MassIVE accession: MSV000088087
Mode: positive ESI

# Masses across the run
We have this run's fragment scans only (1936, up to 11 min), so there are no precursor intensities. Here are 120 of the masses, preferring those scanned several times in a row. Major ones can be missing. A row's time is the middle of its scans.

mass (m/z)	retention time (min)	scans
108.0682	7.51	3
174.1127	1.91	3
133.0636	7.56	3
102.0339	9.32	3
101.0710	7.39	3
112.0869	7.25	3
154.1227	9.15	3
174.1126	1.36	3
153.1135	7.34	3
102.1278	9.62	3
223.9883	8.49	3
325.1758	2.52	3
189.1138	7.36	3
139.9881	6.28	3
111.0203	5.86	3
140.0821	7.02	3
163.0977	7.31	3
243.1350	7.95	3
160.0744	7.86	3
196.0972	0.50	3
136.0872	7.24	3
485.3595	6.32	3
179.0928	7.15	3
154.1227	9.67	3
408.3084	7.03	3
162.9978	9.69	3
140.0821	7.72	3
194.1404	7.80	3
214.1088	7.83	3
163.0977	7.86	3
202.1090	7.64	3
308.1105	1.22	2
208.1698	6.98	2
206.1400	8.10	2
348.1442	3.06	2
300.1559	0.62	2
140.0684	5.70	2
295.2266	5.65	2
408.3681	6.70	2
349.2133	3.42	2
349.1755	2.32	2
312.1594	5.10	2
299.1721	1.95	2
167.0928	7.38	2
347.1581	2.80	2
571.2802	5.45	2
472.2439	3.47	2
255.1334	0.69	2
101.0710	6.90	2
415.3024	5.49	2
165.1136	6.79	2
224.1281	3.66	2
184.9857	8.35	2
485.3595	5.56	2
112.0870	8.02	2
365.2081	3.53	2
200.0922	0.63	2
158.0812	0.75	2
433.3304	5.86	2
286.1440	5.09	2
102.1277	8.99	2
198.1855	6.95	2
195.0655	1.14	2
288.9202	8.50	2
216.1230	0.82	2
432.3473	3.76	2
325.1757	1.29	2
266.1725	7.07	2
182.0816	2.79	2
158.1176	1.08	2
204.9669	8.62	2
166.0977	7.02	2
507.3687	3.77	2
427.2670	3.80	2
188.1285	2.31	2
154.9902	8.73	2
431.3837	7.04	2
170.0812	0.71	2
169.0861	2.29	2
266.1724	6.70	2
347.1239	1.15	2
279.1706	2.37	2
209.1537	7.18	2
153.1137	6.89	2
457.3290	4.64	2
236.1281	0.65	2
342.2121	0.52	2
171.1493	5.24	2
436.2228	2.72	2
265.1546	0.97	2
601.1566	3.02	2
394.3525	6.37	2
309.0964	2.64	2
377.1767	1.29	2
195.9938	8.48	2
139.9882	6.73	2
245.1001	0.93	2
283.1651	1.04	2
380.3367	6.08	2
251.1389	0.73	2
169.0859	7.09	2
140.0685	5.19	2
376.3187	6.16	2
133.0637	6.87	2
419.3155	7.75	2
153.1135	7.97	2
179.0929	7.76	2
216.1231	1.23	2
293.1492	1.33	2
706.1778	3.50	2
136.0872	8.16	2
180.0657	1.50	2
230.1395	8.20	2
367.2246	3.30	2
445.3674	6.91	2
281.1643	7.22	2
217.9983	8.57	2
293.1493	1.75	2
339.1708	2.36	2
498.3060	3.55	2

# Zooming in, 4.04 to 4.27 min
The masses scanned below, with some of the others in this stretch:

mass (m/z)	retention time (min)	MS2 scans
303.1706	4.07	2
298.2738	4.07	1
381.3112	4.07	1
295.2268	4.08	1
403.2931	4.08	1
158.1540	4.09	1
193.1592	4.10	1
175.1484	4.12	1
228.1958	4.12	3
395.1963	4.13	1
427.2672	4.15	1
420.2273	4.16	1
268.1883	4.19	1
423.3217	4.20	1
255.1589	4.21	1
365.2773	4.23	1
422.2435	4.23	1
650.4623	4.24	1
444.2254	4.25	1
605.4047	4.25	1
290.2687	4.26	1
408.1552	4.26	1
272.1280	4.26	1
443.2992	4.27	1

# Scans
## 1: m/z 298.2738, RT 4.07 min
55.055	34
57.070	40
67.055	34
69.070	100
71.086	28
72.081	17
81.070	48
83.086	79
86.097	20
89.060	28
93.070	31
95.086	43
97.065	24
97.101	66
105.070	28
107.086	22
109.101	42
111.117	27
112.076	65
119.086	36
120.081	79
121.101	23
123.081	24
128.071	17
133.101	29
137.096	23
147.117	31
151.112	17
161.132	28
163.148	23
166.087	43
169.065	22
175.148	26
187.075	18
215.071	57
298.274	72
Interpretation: The ion is C18H36NO2+. (p = 1.00).
Annotated peaks:
  298.274 C18H36NO2+ (precursor)
  163.148 C12H19+
  161.132 C12H17+
  151.112 C10H15O+
  147.117 C11H15+
  137.096 C9H13O+
  133.101 C10H13+
  123.081 C8H11O+
  121.101 C9H13+
  119.086 C9H11+
  111.117 C8H15+
  109.101 C8H13+
  107.086 C8H11+
  105.070 C8H9+
  97.101 C7H13+
  97.065 C6H9O+
  95.086 C7H11+
  93.070 C7H9+
  83.086 C6H11+
  81.070 C6H9+
  71.086 C5H11+
  69.070 C5H9+
  67.055 C5H7+
  57.070 C4H9+
  55.055 C4H7+

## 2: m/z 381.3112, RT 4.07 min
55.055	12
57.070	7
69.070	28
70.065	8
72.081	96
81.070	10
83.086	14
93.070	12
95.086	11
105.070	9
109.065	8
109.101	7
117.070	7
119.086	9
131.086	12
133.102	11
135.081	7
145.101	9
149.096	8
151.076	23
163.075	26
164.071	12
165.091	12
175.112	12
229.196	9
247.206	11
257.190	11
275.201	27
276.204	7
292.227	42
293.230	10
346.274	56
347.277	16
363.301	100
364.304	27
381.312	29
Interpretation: Ion C22H41N2O3+, likely [M+H]+ of C22H40N2O3; structure open. (p = 0.92).
Annotated peaks:
  381.312 C22H41N2O3+ (precursor)
  363.301 C22H39N2O2+
  346.274 C22H36NO2+
  292.227 C18H30NO2+
  247.206 C17H27O+
  175.112 C12H15O+
  165.091 C10H13O2+
  164.071 C9H10NO2+
  163.075 C10H11O2+
  151.076 C9H11O2+
  149.096 C10H13O+
  145.101 C11H13+
  135.081 C9H11O+
  133.102 C10H13+
  131.086 C10H11+
  119.086 C9H11+
  117.070 C9H9+
  109.101 C8H13+
  109.065 C7H9O+
  105.070 C8H9+
  95.086 C7H11+
  93.070 C7H9+
  83.086 C6H11+
  81.070 C6H9+
  72.081 C4H10N+
  70.065 C4H8N+
  69.070 C5H9+
  57.070 C4H9+
  55.055 C4H7+

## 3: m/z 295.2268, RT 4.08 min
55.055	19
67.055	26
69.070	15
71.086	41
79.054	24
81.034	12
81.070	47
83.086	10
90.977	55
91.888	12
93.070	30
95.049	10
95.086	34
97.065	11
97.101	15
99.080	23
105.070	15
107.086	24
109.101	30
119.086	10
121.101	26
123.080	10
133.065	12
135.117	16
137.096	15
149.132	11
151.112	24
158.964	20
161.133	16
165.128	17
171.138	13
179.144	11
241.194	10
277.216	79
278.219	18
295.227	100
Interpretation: The ion is C18H31O3+. (p = 1.00).
Annotated peaks:
  295.227 C18H31O3+ (precursor)
  277.216 C18H29O2+
  241.194 C18H25+
  179.144 C12H19O+
  171.138 C10H19O2+
  165.128 C11H17O+
  161.133 C12H17+
  151.112 C10H15O+
  149.132 C11H17+
  137.096 C9H13O+
  135.117 C10H15+
  133.065 C9H9O+
  123.080 C8H11O+
  121.101 C9H13+
  119.086 C9H11+
  109.101 C8H13+
  107.086 C8H11+
  105.070 C8H9+
  99.080 C6H11O+
  97.101 C7H13+
  97.065 C6H9O+
  95.086 C7H11+
  95.049 C6H7O+
  93.070 C7H9+
  83.086 C6H11+
  81.070 C6H9+
  81.034 C5H5O+
  79.054 C6H7+
  71.086 C5H11+
  69.070 C5H9+
  67.055 C5H7+
  55.055 C4H7+

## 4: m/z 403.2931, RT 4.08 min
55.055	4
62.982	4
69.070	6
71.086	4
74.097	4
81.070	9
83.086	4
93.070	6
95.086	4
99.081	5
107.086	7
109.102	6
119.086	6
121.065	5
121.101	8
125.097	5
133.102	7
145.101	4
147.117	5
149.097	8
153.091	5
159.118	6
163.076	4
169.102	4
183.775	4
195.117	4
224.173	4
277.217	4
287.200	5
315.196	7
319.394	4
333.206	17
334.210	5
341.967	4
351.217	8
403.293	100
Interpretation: Elutes with scan 2, and together they fit one molecule, C22H40N2O3, as [M+H]+ there and [M+Na]+ here. That would make the ion C22H40N2NaO3+.
Annotated peaks:
  403.293 C22H40N2NaO3+ (precursor)
  287.200 C19H27O2+
  277.217 C18H29O2+
  195.117 C15H15+
  169.102 C13H13+
  163.076 C10H11O2+
  159.118 C12H15+
  153.091 C9H13O2+
  149.097 C10H13O+
  147.117 C11H15+
  145.101 C11H13+
  133.102 C10H13+
  125.097 C8H13O+
  121.101 C9H13+
  121.065 C8H9O+
  119.086 C9H11+
  109.102 C8H13+
  107.086 C8H11+
  99.081 C6H11O+
  95.086 C7H11+
  93.070 C7H9+
  83.086 C6H11+
  81.070 C6H9+
  74.097 C4H12N+
  71.086 C5H11+
  69.070 C5H9+
  55.055 C4H7+

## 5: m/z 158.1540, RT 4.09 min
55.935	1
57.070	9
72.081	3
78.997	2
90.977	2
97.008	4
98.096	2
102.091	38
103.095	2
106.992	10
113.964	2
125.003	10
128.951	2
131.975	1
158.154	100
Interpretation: The ion is C9H20NO+. (p = 1.00).
Annotated peaks:
  158.154 C9H20NO+ (precursor)
  102.091 C5H12NO+
  98.096 C6H12N+
  72.081 C4H10N+
  57.070 C4H9+

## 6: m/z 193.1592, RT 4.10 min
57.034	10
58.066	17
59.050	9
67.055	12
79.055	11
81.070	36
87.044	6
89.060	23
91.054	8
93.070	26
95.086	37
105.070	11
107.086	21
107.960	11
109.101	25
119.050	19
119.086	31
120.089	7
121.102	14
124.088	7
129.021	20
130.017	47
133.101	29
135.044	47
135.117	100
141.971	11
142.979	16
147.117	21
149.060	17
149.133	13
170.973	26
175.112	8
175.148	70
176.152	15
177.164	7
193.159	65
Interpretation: The ion is C13H21O+. (p = 1.00). Class: Prenol lipids. May be an in-source fragment.
Annotated peaks:
  193.159 C13H21O+ (precursor)
  175.148 C13H19+
  149.133 C11H17+
  147.117 C11H15+
  135.117 C10H15+
  133.101 C10H13+
  121.102 C9H13+
  119.086 C9H11+
  109.101 C8H13+
  107.086 C8H11+
  105.070 C8H9+
  95.086 C7H11+
  93.070 C7H9+
  91.054 C7H7+
  81.070 C6H9+
  79.055 C6H7+
  67.055 C5H7+
  59.050 C3H7O+
  57.034 C3H5O+

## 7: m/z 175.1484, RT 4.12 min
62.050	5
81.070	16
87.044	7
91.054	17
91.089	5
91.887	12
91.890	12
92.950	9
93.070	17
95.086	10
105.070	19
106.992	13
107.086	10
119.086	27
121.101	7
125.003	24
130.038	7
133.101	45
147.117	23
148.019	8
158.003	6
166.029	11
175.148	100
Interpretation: The ion is C13H19+. May be an in-source fragment. (p = 1.00).
Annotated peaks:
  175.148 C13H19+ (precursor)
  147.117 C11H15+
  133.101 C10H13+
  121.101 C9H13+
  119.086 C9H11+
  107.086 C8H11+
  105.070 C8H9+
  95.086 C7H11+
  93.070 C7H9+
  91.054 C7H7+
  81.070 C6H9+

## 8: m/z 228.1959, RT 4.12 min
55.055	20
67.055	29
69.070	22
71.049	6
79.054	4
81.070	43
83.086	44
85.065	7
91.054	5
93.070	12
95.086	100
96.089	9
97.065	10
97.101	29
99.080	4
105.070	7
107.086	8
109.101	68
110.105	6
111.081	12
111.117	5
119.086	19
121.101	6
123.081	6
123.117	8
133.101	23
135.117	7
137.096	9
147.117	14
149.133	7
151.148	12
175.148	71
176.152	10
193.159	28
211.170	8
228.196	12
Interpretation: The ion is C13H26NO2+. (p = 1.00). Class: Fatty Acyls.
Annotated peaks:
  228.196 C13H26NO2+ (precursor)
  211.170 C13H23O2+
  193.159 C13H21O+
  175.148 C13H19+
  151.148 C11H19+
  149.133 C11H17+
  147.117 C11H15+
  135.117 C10H15+
  133.101 C10H13+
  123.117 C9H15+
  123.081 C8H11O+
  121.101 C9H13+
  119.086 C9H11+
  111.117 C8H15+
  111.081 C7H11O+
  109.101 C8H13+
  107.086 C8H11+
  105.070 C8H9+
  99.080 C6H11O+
  97.101 C7H13+
  97.065 C6H9O+
  95.086 C7H11+
  93.070 C7H9+
  91.054 C7H7+
  85.065 C5H9O+
  83.086 C6H11+
  81.070 C6H9+
  79.054 C6H7+
  71.049 C4H7O+
  69.070 C5H9+
  67.055 C5H7+
  55.055 C4H7+

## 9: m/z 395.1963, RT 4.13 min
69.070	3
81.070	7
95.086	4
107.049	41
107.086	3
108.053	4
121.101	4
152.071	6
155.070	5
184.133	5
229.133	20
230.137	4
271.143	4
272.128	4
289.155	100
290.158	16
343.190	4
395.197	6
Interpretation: Ion C23H27N2O4+, likely [M+H]+ of C23H26N2O4; structure open. (p = 0.95).
Annotated peaks:
  395.197 C23H27N2O4+ (precursor)
  289.155 C16H21N2O3+
  229.133 C14H17N2O+
  184.133 C10H18NO2+
  155.070 C8H11O3+
  152.071 C8H10NO2+
  107.049 C7H7O+
  81.070 C6H9+

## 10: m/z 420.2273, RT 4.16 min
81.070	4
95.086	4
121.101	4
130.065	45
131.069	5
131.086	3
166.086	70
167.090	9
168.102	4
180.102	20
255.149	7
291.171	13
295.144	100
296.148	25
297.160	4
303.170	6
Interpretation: Tentative composition C25H30N3O3+. (p = 0.61).
Annotated peaks:
  303.170 C17H23N2O3+
  297.160 C18H21N2O2+
  295.144 C18H19N2O2+
  291.171 C16H23N2O3+
  255.149 C16H19N2O+
  180.102 C10H14NO2+
  168.102 C9H14NO2+
  166.086 C9H12NO2+
  130.065 C9H8N+
  121.101 C9H13+
  81.070 C6H9+

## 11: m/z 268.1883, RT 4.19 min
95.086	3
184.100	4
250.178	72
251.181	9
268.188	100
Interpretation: Mass differences fit H2O to 250.178. Ranked ion formulas (unconfirmed): C13H27NNaO3+ 0.16. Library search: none.

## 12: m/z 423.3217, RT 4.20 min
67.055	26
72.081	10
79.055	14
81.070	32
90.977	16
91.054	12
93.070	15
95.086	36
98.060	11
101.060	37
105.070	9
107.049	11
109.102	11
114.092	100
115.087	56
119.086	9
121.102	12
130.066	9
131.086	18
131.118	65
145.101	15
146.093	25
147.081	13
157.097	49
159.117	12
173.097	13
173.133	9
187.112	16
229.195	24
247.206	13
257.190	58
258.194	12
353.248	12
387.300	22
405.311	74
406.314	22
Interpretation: Ion C24H43N2O4+, likely [M+H]+ of C24H42N2O4; structure open. (p = 0.86).
Annotated peaks:
  405.311 C24H41N2O3+
  387.300 C24H39N2O2+
  247.206 C17H27O+
  229.195 C17H25+
  187.112 C13H15O+
  173.133 C13H17+
  173.097 C12H13O+
  159.117 C12H15+
  157.097 C7H13N2O2+
  147.081 C10H11O+
  145.101 C11H13+
  131.118 C6H15N2O+
  131.086 C10H11+
  130.066 C9H8N+
  121.102 C9H13+
  119.086 C9H11+
  115.087 C5H11N2O+
  114.092 C6H12NO+
  109.102 C8H13+
  107.049 C7H7O+
  105.070 C8H9+
  101.060 C5H9O2+
  98.060 C5H8NO+
  95.086 C7H11+
  93.070 C7H9+
  91.054 C7H7+
  81.070 C6H9+
  79.055 C6H7+
  72.081 C4H10N+
  67.055 C5H7+

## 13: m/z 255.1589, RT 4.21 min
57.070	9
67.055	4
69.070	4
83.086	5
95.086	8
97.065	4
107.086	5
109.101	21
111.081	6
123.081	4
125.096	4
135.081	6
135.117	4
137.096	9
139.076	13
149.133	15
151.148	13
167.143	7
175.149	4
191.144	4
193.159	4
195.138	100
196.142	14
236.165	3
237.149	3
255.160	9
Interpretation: The ion is C14H23O4+. (p = 0.99).
Annotated peaks:
  255.160 C14H23O4+ (precursor)
  195.138 C12H19O2+
  193.159 C13H21O+
  167.143 C11H19O+
  151.148 C11H19+
  149.133 C11H17+
  139.076 C8H11O2+
  137.096 C9H13O+
  135.081 C9H11O+
  123.081 C8H11O+
  111.081 C7H11O+
  109.101 C8H13+
  107.086 C8H11+
  95.086 C7H11+
  83.086 C6H11+
  67.055 C5H7+
  57.070 C4H9+

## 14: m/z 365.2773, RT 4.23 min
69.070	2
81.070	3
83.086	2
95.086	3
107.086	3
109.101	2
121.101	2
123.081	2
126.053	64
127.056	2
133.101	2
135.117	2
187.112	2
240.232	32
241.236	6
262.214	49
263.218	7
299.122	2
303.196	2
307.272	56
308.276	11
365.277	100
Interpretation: [M+Na]+ of C19H38N2O3; probably Lauramidopropyl betaine, CCCCCCCCCCCC(=O)NCCC[N+](C)(C)CC(=O)[O-] or a near isomer. (p = 0.83).
Annotated peaks:
  365.277 C19H38N2NaO3+ (precursor)
  307.272 C17H36N2NaO+
  262.214 C15H29NNaO+
  240.232 C15H30NO+
  126.053 C4H9NNaO2+
  107.086 C8H11+
  95.086 C7H11+
  81.070 C6H9+

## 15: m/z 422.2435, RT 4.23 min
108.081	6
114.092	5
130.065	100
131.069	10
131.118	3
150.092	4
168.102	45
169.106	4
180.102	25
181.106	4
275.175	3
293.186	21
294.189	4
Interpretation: Ion C25H32N3O3+, likely [M+H]+ of C25H31N3O3; structure open. (p = 0.90).
Annotated peaks:
  293.186 C16H25N2O3+
  180.102 C10H14NO2+
  168.102 C9H14NO2+
  150.092 C9H12NO+
  130.065 C9H8N+
  114.092 C6H12NO+
  108.081 C7H10N+

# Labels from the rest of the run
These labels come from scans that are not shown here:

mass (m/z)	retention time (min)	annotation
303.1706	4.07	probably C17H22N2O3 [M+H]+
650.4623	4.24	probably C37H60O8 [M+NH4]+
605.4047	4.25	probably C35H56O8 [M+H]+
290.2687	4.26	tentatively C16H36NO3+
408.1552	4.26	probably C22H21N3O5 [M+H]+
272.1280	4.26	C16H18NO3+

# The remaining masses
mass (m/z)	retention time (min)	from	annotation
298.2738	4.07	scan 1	C18H36NO2+
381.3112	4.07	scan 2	probably C22H40N2O3 [M+H]+
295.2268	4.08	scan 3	C18H31O3+
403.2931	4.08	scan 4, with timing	probably [M+Na]+ of the molecule that gives 381.3112 (C22H40N2O3)
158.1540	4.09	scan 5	C9H20NO+
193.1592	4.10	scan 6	C13H21O+
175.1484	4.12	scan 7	C13H19+
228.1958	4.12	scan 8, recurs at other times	C13H26NO2+ (perhaps background, or a peak's tail)
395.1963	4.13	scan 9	probably C23H26N2O4 [M+H]+
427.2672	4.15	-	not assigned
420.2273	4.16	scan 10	tentatively C25H30N3O3+
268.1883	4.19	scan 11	not assigned
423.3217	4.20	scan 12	probably C24H42N2O4 [M+H]+
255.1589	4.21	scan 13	C14H23O4+
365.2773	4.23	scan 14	likely Lauramidopropyl betaine or an isomer, C19H38N2O3 [M+Na]+, usually a lab contaminant
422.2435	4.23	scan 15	probably C25H31N3O3 [M+H]+
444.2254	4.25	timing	probably [M+Na]+ of the molecule that gives 422.2435 (C25H31N3O3)
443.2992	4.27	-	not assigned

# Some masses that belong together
- At 4.07 min, 2 masses probably come from one molecule, C22H40N2O3: 381.3112 [M+H]+ and 403.2931 [M+Na]+.
- At 4.23 min, 2 masses probably come from one molecule, C25H31N3O3: 422.2435 [M+H]+ and 444.2254 [M+Na]+.